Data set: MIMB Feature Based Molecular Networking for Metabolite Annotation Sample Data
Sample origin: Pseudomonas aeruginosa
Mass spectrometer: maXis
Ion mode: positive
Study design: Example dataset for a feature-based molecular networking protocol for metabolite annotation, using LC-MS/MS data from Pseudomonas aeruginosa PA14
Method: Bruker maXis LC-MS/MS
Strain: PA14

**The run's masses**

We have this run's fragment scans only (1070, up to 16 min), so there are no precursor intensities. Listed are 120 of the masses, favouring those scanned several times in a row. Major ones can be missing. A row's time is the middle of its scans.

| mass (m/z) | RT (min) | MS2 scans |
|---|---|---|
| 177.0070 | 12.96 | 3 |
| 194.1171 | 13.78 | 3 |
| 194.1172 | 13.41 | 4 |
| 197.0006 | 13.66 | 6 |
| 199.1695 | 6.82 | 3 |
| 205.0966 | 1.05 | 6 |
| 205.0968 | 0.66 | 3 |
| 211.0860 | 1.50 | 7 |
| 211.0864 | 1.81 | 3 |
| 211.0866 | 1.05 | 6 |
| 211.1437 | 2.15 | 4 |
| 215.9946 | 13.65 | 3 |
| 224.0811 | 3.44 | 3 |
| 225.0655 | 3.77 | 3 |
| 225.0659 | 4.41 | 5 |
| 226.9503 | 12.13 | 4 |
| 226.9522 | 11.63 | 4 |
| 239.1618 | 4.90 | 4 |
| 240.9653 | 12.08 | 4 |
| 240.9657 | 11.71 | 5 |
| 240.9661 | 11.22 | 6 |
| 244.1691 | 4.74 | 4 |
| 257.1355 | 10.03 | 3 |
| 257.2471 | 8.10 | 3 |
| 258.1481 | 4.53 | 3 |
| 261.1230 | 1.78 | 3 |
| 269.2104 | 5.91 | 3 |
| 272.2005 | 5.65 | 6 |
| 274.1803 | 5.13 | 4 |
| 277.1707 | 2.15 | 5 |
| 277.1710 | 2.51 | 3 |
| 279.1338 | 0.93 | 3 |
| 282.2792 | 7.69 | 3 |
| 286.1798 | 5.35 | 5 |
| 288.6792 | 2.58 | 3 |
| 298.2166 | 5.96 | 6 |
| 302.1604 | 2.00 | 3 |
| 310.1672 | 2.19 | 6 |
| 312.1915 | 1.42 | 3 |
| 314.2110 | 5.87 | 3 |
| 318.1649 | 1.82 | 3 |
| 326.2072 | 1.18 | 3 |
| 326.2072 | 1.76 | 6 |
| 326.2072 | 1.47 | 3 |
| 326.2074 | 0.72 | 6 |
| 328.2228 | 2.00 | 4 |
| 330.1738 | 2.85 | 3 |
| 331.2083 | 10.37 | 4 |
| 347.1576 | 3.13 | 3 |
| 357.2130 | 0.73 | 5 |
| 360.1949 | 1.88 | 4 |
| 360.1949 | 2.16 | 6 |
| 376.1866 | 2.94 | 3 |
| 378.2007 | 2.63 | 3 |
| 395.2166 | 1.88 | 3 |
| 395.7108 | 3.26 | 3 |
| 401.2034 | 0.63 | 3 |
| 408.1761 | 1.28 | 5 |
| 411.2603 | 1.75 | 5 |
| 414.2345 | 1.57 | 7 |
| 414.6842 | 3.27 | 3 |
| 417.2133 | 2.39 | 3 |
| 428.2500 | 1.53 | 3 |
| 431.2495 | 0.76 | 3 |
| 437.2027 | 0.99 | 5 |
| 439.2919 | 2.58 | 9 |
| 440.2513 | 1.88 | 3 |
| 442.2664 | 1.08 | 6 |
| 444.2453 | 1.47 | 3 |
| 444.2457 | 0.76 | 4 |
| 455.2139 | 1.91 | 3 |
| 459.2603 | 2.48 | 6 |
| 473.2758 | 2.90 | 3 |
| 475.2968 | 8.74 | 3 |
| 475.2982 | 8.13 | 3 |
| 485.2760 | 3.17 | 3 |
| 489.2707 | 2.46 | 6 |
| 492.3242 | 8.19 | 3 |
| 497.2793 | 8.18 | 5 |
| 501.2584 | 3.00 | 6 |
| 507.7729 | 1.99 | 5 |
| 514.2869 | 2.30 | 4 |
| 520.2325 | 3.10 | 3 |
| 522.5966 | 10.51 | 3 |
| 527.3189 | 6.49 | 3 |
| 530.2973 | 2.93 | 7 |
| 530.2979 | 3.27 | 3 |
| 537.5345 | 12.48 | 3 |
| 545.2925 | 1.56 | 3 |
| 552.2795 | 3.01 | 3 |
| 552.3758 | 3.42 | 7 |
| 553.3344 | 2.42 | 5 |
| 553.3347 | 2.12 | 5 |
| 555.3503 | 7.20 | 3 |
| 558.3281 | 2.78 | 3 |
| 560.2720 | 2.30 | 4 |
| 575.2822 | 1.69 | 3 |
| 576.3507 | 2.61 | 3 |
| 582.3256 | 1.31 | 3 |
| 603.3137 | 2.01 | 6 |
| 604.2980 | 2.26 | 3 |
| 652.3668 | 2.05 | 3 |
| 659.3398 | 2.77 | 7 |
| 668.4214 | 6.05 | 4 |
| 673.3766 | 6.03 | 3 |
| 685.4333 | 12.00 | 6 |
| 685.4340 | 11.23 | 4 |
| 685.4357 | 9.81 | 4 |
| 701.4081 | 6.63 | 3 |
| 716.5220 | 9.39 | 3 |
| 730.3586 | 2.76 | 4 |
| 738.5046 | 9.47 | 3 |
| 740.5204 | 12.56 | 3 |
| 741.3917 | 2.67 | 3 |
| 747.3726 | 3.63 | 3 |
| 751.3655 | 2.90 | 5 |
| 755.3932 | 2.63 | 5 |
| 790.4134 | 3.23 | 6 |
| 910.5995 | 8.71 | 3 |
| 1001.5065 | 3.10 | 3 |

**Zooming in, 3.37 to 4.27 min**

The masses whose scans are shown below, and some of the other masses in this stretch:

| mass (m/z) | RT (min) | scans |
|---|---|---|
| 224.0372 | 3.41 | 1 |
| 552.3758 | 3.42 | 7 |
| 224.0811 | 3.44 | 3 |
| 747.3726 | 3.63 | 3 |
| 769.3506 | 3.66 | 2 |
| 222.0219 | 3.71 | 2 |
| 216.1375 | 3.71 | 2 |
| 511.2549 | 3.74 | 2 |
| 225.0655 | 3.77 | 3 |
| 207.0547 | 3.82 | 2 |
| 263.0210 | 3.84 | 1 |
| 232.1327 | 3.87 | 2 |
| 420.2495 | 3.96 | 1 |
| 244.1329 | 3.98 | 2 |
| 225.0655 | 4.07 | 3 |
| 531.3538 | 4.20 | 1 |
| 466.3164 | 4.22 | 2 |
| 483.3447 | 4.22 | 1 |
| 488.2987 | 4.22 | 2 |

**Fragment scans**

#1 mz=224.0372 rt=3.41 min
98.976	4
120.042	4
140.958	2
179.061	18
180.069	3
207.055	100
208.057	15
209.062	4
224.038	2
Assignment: Tentative composition C10H10NO3S+. This spectrum alone may not be enough to confirm it. Some main peaks are unassigned, so the spectrum may be mixed.

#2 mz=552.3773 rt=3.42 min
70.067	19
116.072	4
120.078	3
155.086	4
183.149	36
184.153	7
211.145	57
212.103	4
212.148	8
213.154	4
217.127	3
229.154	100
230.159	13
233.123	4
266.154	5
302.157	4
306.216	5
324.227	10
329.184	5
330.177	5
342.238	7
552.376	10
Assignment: Likely formula C28H49N5O6 ([M+H]+, ion C28H50N5O6+). Estimated probability 0.85.
Structure candidates for C28H49N5O6 [M+H]+, most likely first:
- 0.11 CC(C)CC(N)C(=O)N1CCCC1C(=O)NC(CC(C)C)C(=O)N1CCCC1C(=O)NC(CC(C)C)C(=O)O
- 0.04 CCC(C)C(N)C(=O)N1CCCC1C(=O)NC(C(=O)N1CCCC1C(=O)NC(C(=O)O)C(C)CC)C(C)CC (in silico)
- 0.85 none of these
Annotated peaks:
- m/z 552.376 C28H50N5O6+ precursor
- m/z 342.238 C17H32N3O4+
- m/z 330.177 C13H24N5O5+
- m/z 324.227 C17H30N3O3+
- m/z 306.216 C17H28N3O2+
- m/z 266.154 C18H20NO+
- m/z 233.123 C8H17N4O4+
- m/z 229.154 C11H21N2O3+
- m/z 211.145 C11H19N2O2+
- m/z 183.149 C10H19N2O+
- m/z 155.086 C12H11+

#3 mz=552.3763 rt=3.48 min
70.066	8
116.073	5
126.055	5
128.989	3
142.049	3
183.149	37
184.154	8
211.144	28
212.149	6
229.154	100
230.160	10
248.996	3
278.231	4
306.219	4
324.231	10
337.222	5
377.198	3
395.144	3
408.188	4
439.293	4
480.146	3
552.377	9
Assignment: Likely formula C28H49N5O6 ([M+H]+, ion C28H50N5O6+). Estimated probability 0.77.
Structure candidates for C28H49N5O6 [M+H]+, most likely first:
- 0.15 CC(C)CC(N)C(=O)N1CCCC1C(=O)NC(CC(C)C)C(=O)N1CCCC1C(=O)NC(CC(C)C)C(=O)O
- 0.03 CCC(C)C(N)C(=O)N1CCCC1C(=O)NC(C(=O)N1CCCC1C(=O)NC(C(=O)O)C(C)CC)C(C)CC (in silico)
- 0.82 none of these
Annotated peaks:
- m/z 552.377 C28H50N5O6+ precursor
- m/z 229.154 C11H21N2O3+
- m/z 211.144 C11H19N2O2+
- m/z 183.149 C10H19N2O+
- m/z 126.055 C6H8NO2+
- m/z 70.066 C4H8N+

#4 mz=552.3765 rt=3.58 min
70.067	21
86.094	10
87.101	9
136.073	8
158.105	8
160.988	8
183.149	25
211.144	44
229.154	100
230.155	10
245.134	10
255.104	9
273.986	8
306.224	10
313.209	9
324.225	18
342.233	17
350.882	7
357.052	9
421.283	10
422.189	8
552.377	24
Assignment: Tentative composition C28H50N5O6+. Estimated probability 0.65.
Structure candidates for C28H49N5O6 [M+H]+, most likely first:
- 0.13 CCC(C)C(N)C(=O)N1CCCC1C(=O)NC(C(=O)N1CCCC1C(=O)NC(C(=O)O)C(C)CC)C(C)CC (in silico)
- 0.04 CC(C)CC(N)C(=O)N1CCCC1C(=O)NC(CC(C)C)C(=O)N1CCCC1C(=O)NC(CC(C)C)C(=O)O
- 0.83 none of these
Annotated peaks:
- m/z 552.377 C28H50N5O6+ precursor
- m/z 421.283 C22H37N4O4+ (loss of C6H13NO2)
- m/z 342.233 C12H32N5O6+
- m/z 324.225 C12H30N5O5+
- m/z 313.209 C11H29N4O6+
- m/z 245.134 C19H17+
- m/z 229.154 C11H21N2O3+
- m/z 211.144 C11H19N2O2+
- m/z 183.149 C10H19N2O+
- m/z 158.105 C5H12N5O+
- m/z 136.073 C3H10N3O3+

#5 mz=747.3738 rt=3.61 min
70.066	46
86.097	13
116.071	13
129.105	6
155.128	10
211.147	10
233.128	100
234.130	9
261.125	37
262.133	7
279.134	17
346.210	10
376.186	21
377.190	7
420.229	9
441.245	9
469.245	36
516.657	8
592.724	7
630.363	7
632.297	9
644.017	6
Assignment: Likely formula C39H50N6O9 ([M+H]+, ion C39H51N6O9+). This scan alone may not settle the call. Estimated probability 0.86.
Annotated peaks:
- m/z 632.297 C35H42N3O8+ (loss of C4H9N3O)
- m/z 420.229 C25H30N3O3+
- m/z 376.186 C19H26N3O5+
- m/z 262.133 C17H16N3+
- m/z 261.125 C14H17N2O3+
- m/z 233.128 C13H17N2O2+
- m/z 116.071 C5H10NO2+
- m/z 86.097 C5H12N+
- m/z 70.066 C4H8N+

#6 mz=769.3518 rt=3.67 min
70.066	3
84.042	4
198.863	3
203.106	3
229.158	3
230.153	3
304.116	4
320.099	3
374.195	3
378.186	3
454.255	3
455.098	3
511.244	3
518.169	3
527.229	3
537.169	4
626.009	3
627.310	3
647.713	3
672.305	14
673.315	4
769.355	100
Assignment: Elutes with scan 5, and together they fit one molecule, C39H50N6O9, as [M+H]+ there and [M+Na]+ here. That would make the ion C39H50N6NaO9+.
Annotated peaks:
- m/z 769.355 C39H50N6NaO9+ precursor
- m/z 537.169 C23H26N6NaO8+
- m/z 229.158 C16H21O+
- m/z 203.106 C13H15O2+
- m/z 84.042 C2H7NNaO+
- m/z 70.066 C4H8N+

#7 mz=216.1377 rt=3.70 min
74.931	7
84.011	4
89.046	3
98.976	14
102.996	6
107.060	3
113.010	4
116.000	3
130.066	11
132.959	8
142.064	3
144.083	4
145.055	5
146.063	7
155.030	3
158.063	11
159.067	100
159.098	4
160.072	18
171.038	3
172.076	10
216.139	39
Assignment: [M+H]+ of C14H17NO; best candidate, uncertain: Pseudane V, CCCCCc1cc(=O)c2ccccc2[nH]1. This scan alone may not settle the call. Estimated probability 0.51.
Structure candidates for C14H17NO [M+H]+, most likely first:
- 0.51 Pseudane V, CCCCCc1cc(=O)c2ccccc2[nH]1
- 0.09 2-isopentylquinoline-4-one, CC(C)CCc1cc(=O)c2ccccc2[nH]1
- 0.40 none of these
Annotated peaks:
- m/z 216.139 C14H18NO+ precursor
- m/z 172.076 C11H10NO+ (loss of C3H8)
- m/z 159.067 C10H9NO+•

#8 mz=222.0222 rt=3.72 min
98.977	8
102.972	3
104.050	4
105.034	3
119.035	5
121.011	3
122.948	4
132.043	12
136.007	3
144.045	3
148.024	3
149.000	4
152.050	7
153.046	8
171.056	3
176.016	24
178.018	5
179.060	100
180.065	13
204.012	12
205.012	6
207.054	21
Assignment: The ion is C10H8NO3S+. This scan alone may not settle the call. Some main peaks are unassigned, so the spectrum may be mixed.

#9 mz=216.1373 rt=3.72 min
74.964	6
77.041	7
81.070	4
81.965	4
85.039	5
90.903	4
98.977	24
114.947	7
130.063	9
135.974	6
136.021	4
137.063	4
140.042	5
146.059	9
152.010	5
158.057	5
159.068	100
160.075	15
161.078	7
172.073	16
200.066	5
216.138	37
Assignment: Likely formula C14H17NO ([M+H]+, ion C14H18NO+). This scan alone may not settle the call. Estimated probability 0.89.
Structure candidates for C14H17NO [M+H]+, most likely first:
- 0.19 Pseudane V, CCCCCc1cc(=O)c2ccccc2[nH]1
- 0.05 2-isopentylquinoline-4-one, CC(C)CCc1cc(=O)c2ccccc2[nH]1
- 0.76 none of these
Annotated peaks:
- m/z 216.138 C14H18NO+ precursor
- m/z 159.068 C10H9NO+•
- m/z 146.059 C9H8NO+ (loss of C5H10)
- m/z 81.070 C6H9+ (loss of C8H9NO)

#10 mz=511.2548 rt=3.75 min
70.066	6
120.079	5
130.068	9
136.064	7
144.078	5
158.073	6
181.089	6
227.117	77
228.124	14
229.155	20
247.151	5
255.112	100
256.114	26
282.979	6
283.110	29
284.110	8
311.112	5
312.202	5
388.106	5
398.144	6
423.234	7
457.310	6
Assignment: Likely formula C27H34N4O6 ([M+H]+, ion C27H35N4O6+). This scan alone may not settle the call. Estimated probability 0.90.
Annotated peaks:
- m/z 255.112 C15H15N2O2+
- m/z 229.155 C11H21N2O3+
- m/z 228.124 C11H18NO4+
- m/z 227.117 C14H15N2O+
- m/z 70.066 C4H8N+

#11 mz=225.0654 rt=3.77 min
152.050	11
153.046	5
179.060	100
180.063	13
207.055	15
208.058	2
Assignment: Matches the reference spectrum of phenazine-1-carboxylic acid. Formula C13H8N2O2, ion [M+H]+, structure O=C(O)c1cccc2nc3ccccc3nc12.
Annotated peaks:
- m/z 207.055 C13H7N2O+ (loss of H2O)
- m/z 179.060 C12H7N2+ (loss of CH2O2)
- m/z 152.050 C11H6N+ (loss of C2H3NO2)

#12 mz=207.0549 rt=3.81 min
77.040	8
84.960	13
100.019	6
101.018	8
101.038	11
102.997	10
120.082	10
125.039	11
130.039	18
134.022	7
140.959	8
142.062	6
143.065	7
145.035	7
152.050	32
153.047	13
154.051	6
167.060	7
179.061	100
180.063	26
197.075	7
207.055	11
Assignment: Appears at about the same time as scan 11, and the two masses fit one molecule, C13H8N2O2, as [M+H]+ there and [M+H-H2O]+ here. So this ion is probably C13H7N2O+.
Annotated peaks:
- m/z 207.055 C13H7N2O+ precursor
- m/z 179.061 C12H7N2+ (loss of CO)
- m/z 152.050 C11H6N+ (loss of C2HNO)

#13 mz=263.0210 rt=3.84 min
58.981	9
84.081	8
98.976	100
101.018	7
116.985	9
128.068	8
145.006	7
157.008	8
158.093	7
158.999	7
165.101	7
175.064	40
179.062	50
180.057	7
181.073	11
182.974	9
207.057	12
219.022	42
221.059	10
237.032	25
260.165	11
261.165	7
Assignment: Comes out with scan 11, and the two masses fit one molecule, C13H8N2O2, as [M+H]+ there and [M+K]+ here. That would make the ion C13H8KN2O2+.

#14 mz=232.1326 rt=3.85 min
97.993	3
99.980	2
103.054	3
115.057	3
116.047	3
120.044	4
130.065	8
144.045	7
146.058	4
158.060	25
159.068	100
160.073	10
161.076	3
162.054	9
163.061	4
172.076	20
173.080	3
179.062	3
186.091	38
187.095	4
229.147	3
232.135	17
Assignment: [M+H]+ of C14H17NO2; best candidate, uncertain: 1-hydroxy-2-pentylquinolin-4-one, CCCCCc1cc(=O)c2ccccc2n1O. Estimated probability 0.57. Class: Quinolines and derivatives.
Structure candidates for C14H17NO2 [M+H]+, most likely first:
- 0.57 1-hydroxy-2-pentylquinolin-4-one, CCCCCc1cc(=O)c2ccccc2n1O
- 0.43 none of these
Annotated peaks:
- m/z 232.135 C14H18NO2+ precursor
- m/z 186.091 C12H12NO+ (loss of C2H6O)
- m/z 172.076 C11H10NO+ (loss of C3H8O)
- m/z 159.068 C10H9NO+•
- m/z 158.060 C10H8NO+ (loss of C4H10O)
- m/z 144.045 C9H6NO+ (loss of C5H12O)
- m/z 130.065 C9H8N+ (loss of C5H10O2)

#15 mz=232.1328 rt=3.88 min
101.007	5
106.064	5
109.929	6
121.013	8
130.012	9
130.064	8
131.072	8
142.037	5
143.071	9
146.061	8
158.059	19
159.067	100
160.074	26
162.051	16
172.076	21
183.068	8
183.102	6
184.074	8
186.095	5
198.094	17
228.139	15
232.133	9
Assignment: Likely formula C14H17NO2 ([M+H]+, ion C14H18NO2+). Estimated probability 0.81.
Structure candidates for C14H17NO2 [M+H]+, most likely first:
- 0.09 4-(2-hydroxy-3-methylbutyl)-1H-quinolin-2-one, CC(C)C(O)Cc1cc(=O)[nH]c2ccccc12
- 0.04 CC(CO)CCc1cc(=O)c2ccccc2[nH]1 (in silico)
- 0.87 none of these
Annotated peaks:
- m/z 232.133 C14H18NO2+ precursor
- m/z 172.076 C11H10NO+ (loss of C3H8O)
- m/z 159.067 C10H9NO+•
- m/z 146.061 C9H8NO+ (loss of C5H10O)

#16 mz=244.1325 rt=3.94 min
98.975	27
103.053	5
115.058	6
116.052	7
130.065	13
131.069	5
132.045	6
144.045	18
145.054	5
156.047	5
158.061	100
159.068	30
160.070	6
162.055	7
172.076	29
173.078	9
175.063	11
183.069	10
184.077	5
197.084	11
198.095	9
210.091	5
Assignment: Likely formula C15H17NO2 ([M+H]+, ion C15H18NO2+).

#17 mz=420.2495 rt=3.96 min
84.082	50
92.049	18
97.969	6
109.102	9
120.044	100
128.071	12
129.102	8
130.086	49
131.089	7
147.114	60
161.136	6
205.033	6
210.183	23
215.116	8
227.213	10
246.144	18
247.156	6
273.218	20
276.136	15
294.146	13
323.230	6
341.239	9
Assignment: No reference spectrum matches. Formula: undetermined. Small ions: 109.102 C8H13+, 92.049 C6H6N+, 84.082 C5H10N+. Possible markers: 84.082 (lysine or pipecolate immonium).

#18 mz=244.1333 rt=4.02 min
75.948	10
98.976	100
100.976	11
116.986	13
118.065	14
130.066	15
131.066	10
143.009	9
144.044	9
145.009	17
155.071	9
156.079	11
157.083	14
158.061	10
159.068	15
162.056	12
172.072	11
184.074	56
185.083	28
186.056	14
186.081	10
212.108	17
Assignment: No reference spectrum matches. Formula: undetermined. Precursor loses CH4O to 212.108. Small ions: 130.066 C9H8N+, 118.065 C8H8N+. Possible markers: 130.066 (indole methylene).

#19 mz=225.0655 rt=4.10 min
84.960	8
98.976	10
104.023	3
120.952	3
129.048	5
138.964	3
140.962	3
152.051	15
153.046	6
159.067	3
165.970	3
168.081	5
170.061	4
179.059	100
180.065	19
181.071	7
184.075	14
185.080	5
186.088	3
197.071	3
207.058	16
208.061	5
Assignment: [M+H]+ of C13H8N2O2; best candidate, uncertain: phenazine-1-carboxylic acid, O=C(O)c1cccc2nc3ccccc3nc12. This scan alone may not settle the call. Estimated probability 0.54.
Structure candidates for C13H8N2O2 [M+H]+, most likely first:
- 0.54 phenazine-1-carboxylic acid, O=C(O)c1cccc2nc3ccccc3nc12
- 0.03 phenazine-2-carboxylic acid, O=C(O)c1ccc2nc3ccccc3nc2c1
- 0.43 none of these
Annotated peaks:
- m/z 179.059 C12H7N2+ (loss of CH2O2)

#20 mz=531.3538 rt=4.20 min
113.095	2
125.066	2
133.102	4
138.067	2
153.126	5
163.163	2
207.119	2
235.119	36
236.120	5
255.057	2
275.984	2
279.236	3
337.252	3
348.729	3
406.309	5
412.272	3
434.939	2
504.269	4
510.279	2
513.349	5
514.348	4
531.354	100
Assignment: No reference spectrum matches. Formula: undetermined. Small ions: 133.102 C10H13+.

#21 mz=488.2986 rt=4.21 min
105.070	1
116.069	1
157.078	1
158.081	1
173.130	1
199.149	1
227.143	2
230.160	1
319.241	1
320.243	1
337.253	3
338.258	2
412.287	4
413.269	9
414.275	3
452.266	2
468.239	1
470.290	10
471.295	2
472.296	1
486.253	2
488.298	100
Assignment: [M+Na]+ of C26H43NO6; best candidate, uncertain: glycocholic acid, CC(CCC(=O)NCC(=O)O)C1CCC2C3C(O)CC4CC(O)CCC4(C)C3CC(O)C12C. Estimated probability 0.60. Class: Steroids and steroid derivatives.
Structure candidates for C26H43NO6 [M+Na]+, most likely first:
- 0.60 glycocholic acid, CC(CCC(=O)NCC(=O)O)C1CCC2C3C(O)CC4CC(O)CCC4(C)C3CC(O)C12C
- 0.04 CC(CCC(=O)NCC(=O)O)C1CCC2C3(O)CCC4CC(O)CCC4(C)C3CC(O)C12C
- 0.36 none of these
Annotated peaks:
- m/z 488.298 C26H43NNaO6+ precursor
- m/z 470.290 C26H41NNaO5+ (loss of H2O)
- m/z 413.269 C26H37O4+
- m/z 412.287 C26H38NO3+
- m/z 338.258 C22H35NaO+•
- m/z 320.243 C16H34NO5+ (loss of C10H9NaO)
- m/z 227.143 C16H19O+
- m/z 199.149 C15H19+
- m/z 158.081 C7H12NO3+
- m/z 105.070 C8H9+

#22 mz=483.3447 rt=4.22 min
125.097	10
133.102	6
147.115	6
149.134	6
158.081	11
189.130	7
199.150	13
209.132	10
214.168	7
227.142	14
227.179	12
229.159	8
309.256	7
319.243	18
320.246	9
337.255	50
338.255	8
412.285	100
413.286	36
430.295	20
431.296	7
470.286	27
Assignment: Comes out with scan 21, and the two masses fit one molecule, C26H43NO6, as [M+Na]+ there and [M+NH4]+ here. [M+NH4]+ of C26H43NO6: glycocholic acid, CC(CCC(=O)NCC(=O)O)C1CCC2C3C(O)CC4CC(O)CCC4(C)C3CC(O)C12C, or an isomer much like it. Estimated probability 0.94.
Structure candidates for C26H43NO6 [M+NH4]+, most likely first:
- 0.29 glycocholic acid, CC(CCC(=O)NCC(=O)O)C1CCC2C3C(O)CC4CC(O)CCC4(C)C3CC(O)C12C
- 0.07 CC(CCC(=O)NCC(=O)O)C1CCC2C3(O)CCC4CC(O)CCC4(C)C3CC(O)C12C
- 0.64 none of these
Annotated peaks:
- m/z 430.295 C26H40NO4+ (loss of 2 H2O + NH3)
- m/z 412.285 C26H38NO3+
- m/z 338.255 C16H36NO6+ (loss of C10H11N)
- m/z 319.243 C24H31+
- m/z 309.256 C23H33+
- m/z 229.159 C16H21O+
- m/z 227.179 C17H23+
- m/z 227.142 C16H19O+
- m/z 209.132 C16H17+
- m/z 199.150 C15H19+
- m/z 158.081 C7H12NO3+
- m/z 133.102 C10H13+
- m/z 125.097 C8H13O+

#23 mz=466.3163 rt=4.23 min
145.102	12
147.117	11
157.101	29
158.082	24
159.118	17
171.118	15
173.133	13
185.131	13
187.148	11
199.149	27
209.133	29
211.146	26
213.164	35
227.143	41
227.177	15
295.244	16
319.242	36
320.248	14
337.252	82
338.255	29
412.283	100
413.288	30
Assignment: Elutes with scan 22, and together they fit one molecule, C26H43NO6, as [M+NH4]+ there and [M+H]+ here. glycocholic acid, C26H43NO6, [M+H]+, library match (level 2). SMILES CC(CCC(=O)NCC(=O)O)C1CCC2C3C(O)CC4CC(O)CCC4(C)C3CC(O)C12C.
Annotated peaks:
- m/z 412.283 C26H38NO3+ (loss of 3 H2O)
- m/z 337.252 C24H33O+
- m/z 319.242 C24H31+
- m/z 227.143 C16H19O+
- m/z 213.164 C16H21+
- m/z 209.133 C16H17+
- m/z 199.149 C15H19+
- m/z 187.148 C14H19+
- m/z 173.133 C13H17+
- m/z 171.118 C13H15+
- m/z 159.118 C12H15+
- m/z 158.082 C7H12NO3+ (*C(C)CCC(=O)NCC(=O)O)
- m/z 157.101 C12H13+
- m/z 147.117 C11H15+
- m/z 145.102 C11H13+

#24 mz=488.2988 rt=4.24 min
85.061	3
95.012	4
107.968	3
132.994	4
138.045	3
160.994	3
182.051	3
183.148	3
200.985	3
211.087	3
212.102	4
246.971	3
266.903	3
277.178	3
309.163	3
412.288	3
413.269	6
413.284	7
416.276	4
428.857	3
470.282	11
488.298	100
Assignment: Elutes with scan 22, and the two masses fit one molecule, C26H43NO6, as [M+NH4]+ there and [M+Na]+ here. That would make the ion C26H43NNaO6+.

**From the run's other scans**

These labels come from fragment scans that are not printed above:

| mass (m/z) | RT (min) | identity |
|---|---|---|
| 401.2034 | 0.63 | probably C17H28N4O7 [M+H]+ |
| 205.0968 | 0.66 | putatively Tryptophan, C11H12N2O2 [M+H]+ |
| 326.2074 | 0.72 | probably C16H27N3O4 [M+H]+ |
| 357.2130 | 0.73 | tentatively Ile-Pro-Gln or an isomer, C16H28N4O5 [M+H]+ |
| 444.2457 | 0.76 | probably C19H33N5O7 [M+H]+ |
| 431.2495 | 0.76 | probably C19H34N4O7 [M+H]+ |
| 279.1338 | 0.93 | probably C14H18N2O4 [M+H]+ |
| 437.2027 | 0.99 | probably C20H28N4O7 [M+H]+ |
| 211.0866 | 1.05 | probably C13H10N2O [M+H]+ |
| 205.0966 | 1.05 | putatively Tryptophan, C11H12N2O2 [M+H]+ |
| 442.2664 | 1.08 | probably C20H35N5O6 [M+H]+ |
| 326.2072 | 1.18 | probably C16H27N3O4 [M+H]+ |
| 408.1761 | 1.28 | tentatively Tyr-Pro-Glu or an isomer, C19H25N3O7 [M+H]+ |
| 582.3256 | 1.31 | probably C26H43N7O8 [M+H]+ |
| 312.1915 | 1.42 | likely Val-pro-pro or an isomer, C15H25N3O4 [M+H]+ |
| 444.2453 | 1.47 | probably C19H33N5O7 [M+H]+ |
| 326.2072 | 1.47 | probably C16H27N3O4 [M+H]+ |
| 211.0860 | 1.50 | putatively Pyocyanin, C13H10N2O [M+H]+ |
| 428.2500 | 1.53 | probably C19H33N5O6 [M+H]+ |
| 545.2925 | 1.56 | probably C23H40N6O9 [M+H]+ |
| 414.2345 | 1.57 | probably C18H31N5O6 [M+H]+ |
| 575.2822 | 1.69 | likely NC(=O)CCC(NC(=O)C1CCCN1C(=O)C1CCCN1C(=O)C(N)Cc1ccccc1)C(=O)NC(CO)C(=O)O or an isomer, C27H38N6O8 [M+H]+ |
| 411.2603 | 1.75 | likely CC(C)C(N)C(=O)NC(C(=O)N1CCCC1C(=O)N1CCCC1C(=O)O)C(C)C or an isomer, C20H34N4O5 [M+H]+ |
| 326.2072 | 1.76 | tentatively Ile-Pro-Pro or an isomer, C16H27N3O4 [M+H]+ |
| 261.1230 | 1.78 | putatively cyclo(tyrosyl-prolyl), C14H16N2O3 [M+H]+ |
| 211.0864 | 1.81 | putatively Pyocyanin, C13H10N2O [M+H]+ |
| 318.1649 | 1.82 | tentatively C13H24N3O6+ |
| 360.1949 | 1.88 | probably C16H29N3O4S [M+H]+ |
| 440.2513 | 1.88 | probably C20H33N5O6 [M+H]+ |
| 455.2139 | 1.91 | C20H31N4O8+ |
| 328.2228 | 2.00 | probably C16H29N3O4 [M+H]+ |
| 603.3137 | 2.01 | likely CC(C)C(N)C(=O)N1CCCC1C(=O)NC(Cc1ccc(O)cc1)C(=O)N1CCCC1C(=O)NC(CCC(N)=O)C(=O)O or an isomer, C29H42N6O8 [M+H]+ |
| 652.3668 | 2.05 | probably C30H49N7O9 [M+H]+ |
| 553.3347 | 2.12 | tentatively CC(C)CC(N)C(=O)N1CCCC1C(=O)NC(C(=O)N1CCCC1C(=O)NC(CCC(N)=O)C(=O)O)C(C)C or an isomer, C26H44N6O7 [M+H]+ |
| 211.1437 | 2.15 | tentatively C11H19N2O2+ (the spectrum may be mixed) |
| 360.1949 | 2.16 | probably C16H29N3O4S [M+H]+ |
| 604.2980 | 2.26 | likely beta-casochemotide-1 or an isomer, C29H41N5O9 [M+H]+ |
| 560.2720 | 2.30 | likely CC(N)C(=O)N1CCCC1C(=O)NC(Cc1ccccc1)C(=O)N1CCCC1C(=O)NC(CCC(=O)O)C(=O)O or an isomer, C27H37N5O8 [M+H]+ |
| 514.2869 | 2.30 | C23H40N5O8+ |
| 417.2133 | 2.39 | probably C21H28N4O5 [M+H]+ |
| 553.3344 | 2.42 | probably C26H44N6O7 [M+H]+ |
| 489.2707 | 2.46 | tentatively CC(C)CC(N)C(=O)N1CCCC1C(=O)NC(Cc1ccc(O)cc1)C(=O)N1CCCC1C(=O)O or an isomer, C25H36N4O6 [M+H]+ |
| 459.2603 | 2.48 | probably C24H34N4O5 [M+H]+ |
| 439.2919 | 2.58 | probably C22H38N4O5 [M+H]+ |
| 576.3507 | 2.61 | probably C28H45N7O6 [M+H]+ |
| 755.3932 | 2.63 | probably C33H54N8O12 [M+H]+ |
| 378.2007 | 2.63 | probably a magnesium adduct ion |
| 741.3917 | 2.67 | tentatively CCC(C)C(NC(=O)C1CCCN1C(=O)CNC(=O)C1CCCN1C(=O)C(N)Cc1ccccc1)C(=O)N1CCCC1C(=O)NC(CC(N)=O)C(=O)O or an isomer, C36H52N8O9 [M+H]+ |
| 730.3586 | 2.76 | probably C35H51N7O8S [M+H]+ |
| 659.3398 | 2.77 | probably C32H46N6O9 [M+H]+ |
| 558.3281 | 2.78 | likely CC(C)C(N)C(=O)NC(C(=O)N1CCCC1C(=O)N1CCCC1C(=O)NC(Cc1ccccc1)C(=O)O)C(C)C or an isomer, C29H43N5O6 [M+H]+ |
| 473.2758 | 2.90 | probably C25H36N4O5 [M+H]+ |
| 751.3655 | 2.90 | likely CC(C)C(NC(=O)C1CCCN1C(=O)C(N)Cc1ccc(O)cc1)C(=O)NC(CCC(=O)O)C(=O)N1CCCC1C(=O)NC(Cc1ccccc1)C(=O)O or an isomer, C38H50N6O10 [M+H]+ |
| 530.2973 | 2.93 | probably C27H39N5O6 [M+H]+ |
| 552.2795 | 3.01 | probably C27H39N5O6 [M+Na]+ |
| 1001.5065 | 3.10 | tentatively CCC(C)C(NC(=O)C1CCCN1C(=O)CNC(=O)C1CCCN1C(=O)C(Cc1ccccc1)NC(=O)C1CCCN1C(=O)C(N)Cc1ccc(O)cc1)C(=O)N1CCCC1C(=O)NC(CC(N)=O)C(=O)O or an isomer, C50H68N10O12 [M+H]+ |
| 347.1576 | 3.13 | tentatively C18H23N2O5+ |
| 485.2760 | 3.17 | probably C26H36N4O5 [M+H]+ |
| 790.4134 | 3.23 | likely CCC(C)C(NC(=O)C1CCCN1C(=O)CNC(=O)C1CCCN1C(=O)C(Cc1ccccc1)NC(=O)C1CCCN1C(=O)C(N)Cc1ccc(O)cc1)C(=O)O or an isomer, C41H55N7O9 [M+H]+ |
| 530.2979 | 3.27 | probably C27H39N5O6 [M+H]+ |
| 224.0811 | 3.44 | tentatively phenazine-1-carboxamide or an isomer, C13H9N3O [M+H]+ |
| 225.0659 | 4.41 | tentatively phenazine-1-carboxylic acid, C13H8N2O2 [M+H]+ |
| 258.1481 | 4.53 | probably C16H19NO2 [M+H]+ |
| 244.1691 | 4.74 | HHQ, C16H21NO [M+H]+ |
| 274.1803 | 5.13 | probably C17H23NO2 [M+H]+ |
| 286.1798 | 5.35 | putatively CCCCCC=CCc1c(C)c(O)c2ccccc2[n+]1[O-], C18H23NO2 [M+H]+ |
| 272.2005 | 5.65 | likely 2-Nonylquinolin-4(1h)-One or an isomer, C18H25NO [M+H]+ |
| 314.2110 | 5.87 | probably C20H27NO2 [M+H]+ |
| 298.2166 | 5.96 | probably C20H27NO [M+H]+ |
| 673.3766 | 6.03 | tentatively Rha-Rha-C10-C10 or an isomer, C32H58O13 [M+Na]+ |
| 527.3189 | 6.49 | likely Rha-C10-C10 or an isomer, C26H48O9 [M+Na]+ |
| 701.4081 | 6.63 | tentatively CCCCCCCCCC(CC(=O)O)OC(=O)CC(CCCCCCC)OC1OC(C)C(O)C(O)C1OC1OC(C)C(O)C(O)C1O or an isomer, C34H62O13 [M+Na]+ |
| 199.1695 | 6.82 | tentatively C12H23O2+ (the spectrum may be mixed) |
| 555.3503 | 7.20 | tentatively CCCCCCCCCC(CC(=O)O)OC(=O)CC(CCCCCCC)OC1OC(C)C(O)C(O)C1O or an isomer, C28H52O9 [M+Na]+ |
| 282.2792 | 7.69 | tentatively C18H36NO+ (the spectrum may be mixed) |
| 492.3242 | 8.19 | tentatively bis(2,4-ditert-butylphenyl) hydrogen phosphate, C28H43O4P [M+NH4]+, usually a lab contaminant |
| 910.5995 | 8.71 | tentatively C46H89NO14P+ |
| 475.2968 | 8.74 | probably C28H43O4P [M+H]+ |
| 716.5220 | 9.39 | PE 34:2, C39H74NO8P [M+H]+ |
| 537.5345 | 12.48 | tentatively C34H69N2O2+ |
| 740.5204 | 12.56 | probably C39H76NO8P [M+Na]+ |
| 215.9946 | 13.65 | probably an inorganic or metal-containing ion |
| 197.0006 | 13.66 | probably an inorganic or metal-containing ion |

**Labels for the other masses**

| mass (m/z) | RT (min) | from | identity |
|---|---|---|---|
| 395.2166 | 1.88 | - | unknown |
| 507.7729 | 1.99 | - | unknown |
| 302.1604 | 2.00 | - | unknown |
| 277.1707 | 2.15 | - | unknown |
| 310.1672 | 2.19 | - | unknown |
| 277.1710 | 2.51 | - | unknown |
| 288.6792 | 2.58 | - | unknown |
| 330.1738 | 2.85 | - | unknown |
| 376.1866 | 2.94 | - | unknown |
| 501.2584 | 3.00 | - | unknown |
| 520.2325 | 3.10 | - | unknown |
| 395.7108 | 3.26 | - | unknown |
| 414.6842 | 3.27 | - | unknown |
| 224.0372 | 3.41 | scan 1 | tentatively C10H10NO3S+ (the spectrum may be mixed) |
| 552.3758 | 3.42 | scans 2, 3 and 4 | probably C28H49N5O6 [M+H]+ |
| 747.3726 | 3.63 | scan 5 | probably C39H50N6O9 [M+H]+ |
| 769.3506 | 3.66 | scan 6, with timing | probably [M+Na]+ of the molecule that gives 747.3726 (C39H50N6O9) |
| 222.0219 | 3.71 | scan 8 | probably C10H8NO3S+ (the spectrum may be mixed) |
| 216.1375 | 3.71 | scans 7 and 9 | tentatively Pseudane V, C14H17NO [M+H]+ |
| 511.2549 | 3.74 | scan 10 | probably C27H34N4O6 [M+H]+ |
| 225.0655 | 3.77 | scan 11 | putatively phenazine-1-carboxylic acid, C13H8N2O2 [M+H]+ |
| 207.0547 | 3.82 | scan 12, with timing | probably [M+H-H2O]+ of the molecule that gives 225.0655 (putatively phenazine-1-carboxylic acid) |
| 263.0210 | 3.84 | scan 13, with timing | probably [M+K]+ of the molecule that gives 225.0655 (putatively phenazine-1-carboxylic acid) |
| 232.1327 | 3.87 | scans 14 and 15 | tentatively 1-hydroxy-2-pentylquinolin-4-one, C14H17NO2 [M+H]+ |
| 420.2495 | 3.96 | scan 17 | unknown |
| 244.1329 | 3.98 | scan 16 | probably C15H17NO2 [M+H]+ |
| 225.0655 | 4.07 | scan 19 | tentatively phenazine-1-carboxylic acid, C13H8N2O2 [M+H]+ |
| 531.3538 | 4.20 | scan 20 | unknown |
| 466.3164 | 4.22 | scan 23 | putatively glycocholic acid, C26H43NO6 [M+H]+ |
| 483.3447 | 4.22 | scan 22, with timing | probably [M+NH4]+ of the molecule that gives 466.3164 (putatively glycocholic acid) |
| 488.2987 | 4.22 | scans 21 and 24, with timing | probably [M+Na]+ of the molecule that gives 466.3164 (putatively glycocholic acid) |
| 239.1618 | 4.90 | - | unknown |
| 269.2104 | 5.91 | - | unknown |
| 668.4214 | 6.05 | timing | probably [M+NH4]+ of the molecule that gives 673.3766 (tentatively Rha-Rha-C10-C10 or an isomer) |
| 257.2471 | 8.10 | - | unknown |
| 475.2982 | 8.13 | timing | probably [M+H]+ of the molecule that gives 492.3242 (C28H43O4P), usually a lab contaminant |
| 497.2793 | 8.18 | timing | probably [M+Na]+ of the molecule that gives 492.3242 (C28H43O4P), usually a lab contaminant |
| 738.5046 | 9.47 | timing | probably [M+Na]+ of the molecule that gives 716.5220 (PE 34:2) |
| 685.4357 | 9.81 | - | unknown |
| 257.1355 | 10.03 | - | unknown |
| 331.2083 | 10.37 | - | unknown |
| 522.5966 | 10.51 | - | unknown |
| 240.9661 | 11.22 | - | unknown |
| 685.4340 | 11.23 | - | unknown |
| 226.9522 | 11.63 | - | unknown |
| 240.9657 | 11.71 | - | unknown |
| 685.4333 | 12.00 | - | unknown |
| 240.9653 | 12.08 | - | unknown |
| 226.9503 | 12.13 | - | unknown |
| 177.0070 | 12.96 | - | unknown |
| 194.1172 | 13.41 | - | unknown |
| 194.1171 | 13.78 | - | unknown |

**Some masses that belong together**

- At 3.63 min, 2 masses probably come from one molecule, C39H50N6O9: 747.3726 [M+H]+ and 769.3506 [M+Na]+.
- At 3.77 min, 3 masses probably come from one molecule, putatively phenazine-1-carboxylic acid (C13H8N2O2): 225.0655 [M+H]+, 263.0210 [M+K]+ and 207.0547 [M+H-H2O]+.
- At 4.22 min, 3 masses probably come from one molecule, putatively glycocholic acid (C26H43NO6): 466.3164 [M+H]+, 488.2987 [M+Na]+ and 483.3447 [M+NH4]+.
- At 6.03 min, 2 masses probably come from one molecule, tentatively Rha-Rha-C10-C10 or an isomer (C32H58O13): 673.3766 [M+Na]+ and 668.4214 [M+NH4]+.
- At 8.19 min, 3 masses probably come from one molecule, tentatively bis(2,4-ditert-butylphenyl) hydrogen phosphate (C28H43O4P), usually a lab contaminant: 492.3242 [M+NH4]+, 475.2982 [M+H]+ and 497.2793 [M+Na]+.
- At 9.39 min, 2 masses probably come from one molecule, PE 34:2 (C39H74NO8P): 716.5220 [M+H]+ and 738.5046 [M+Na]+.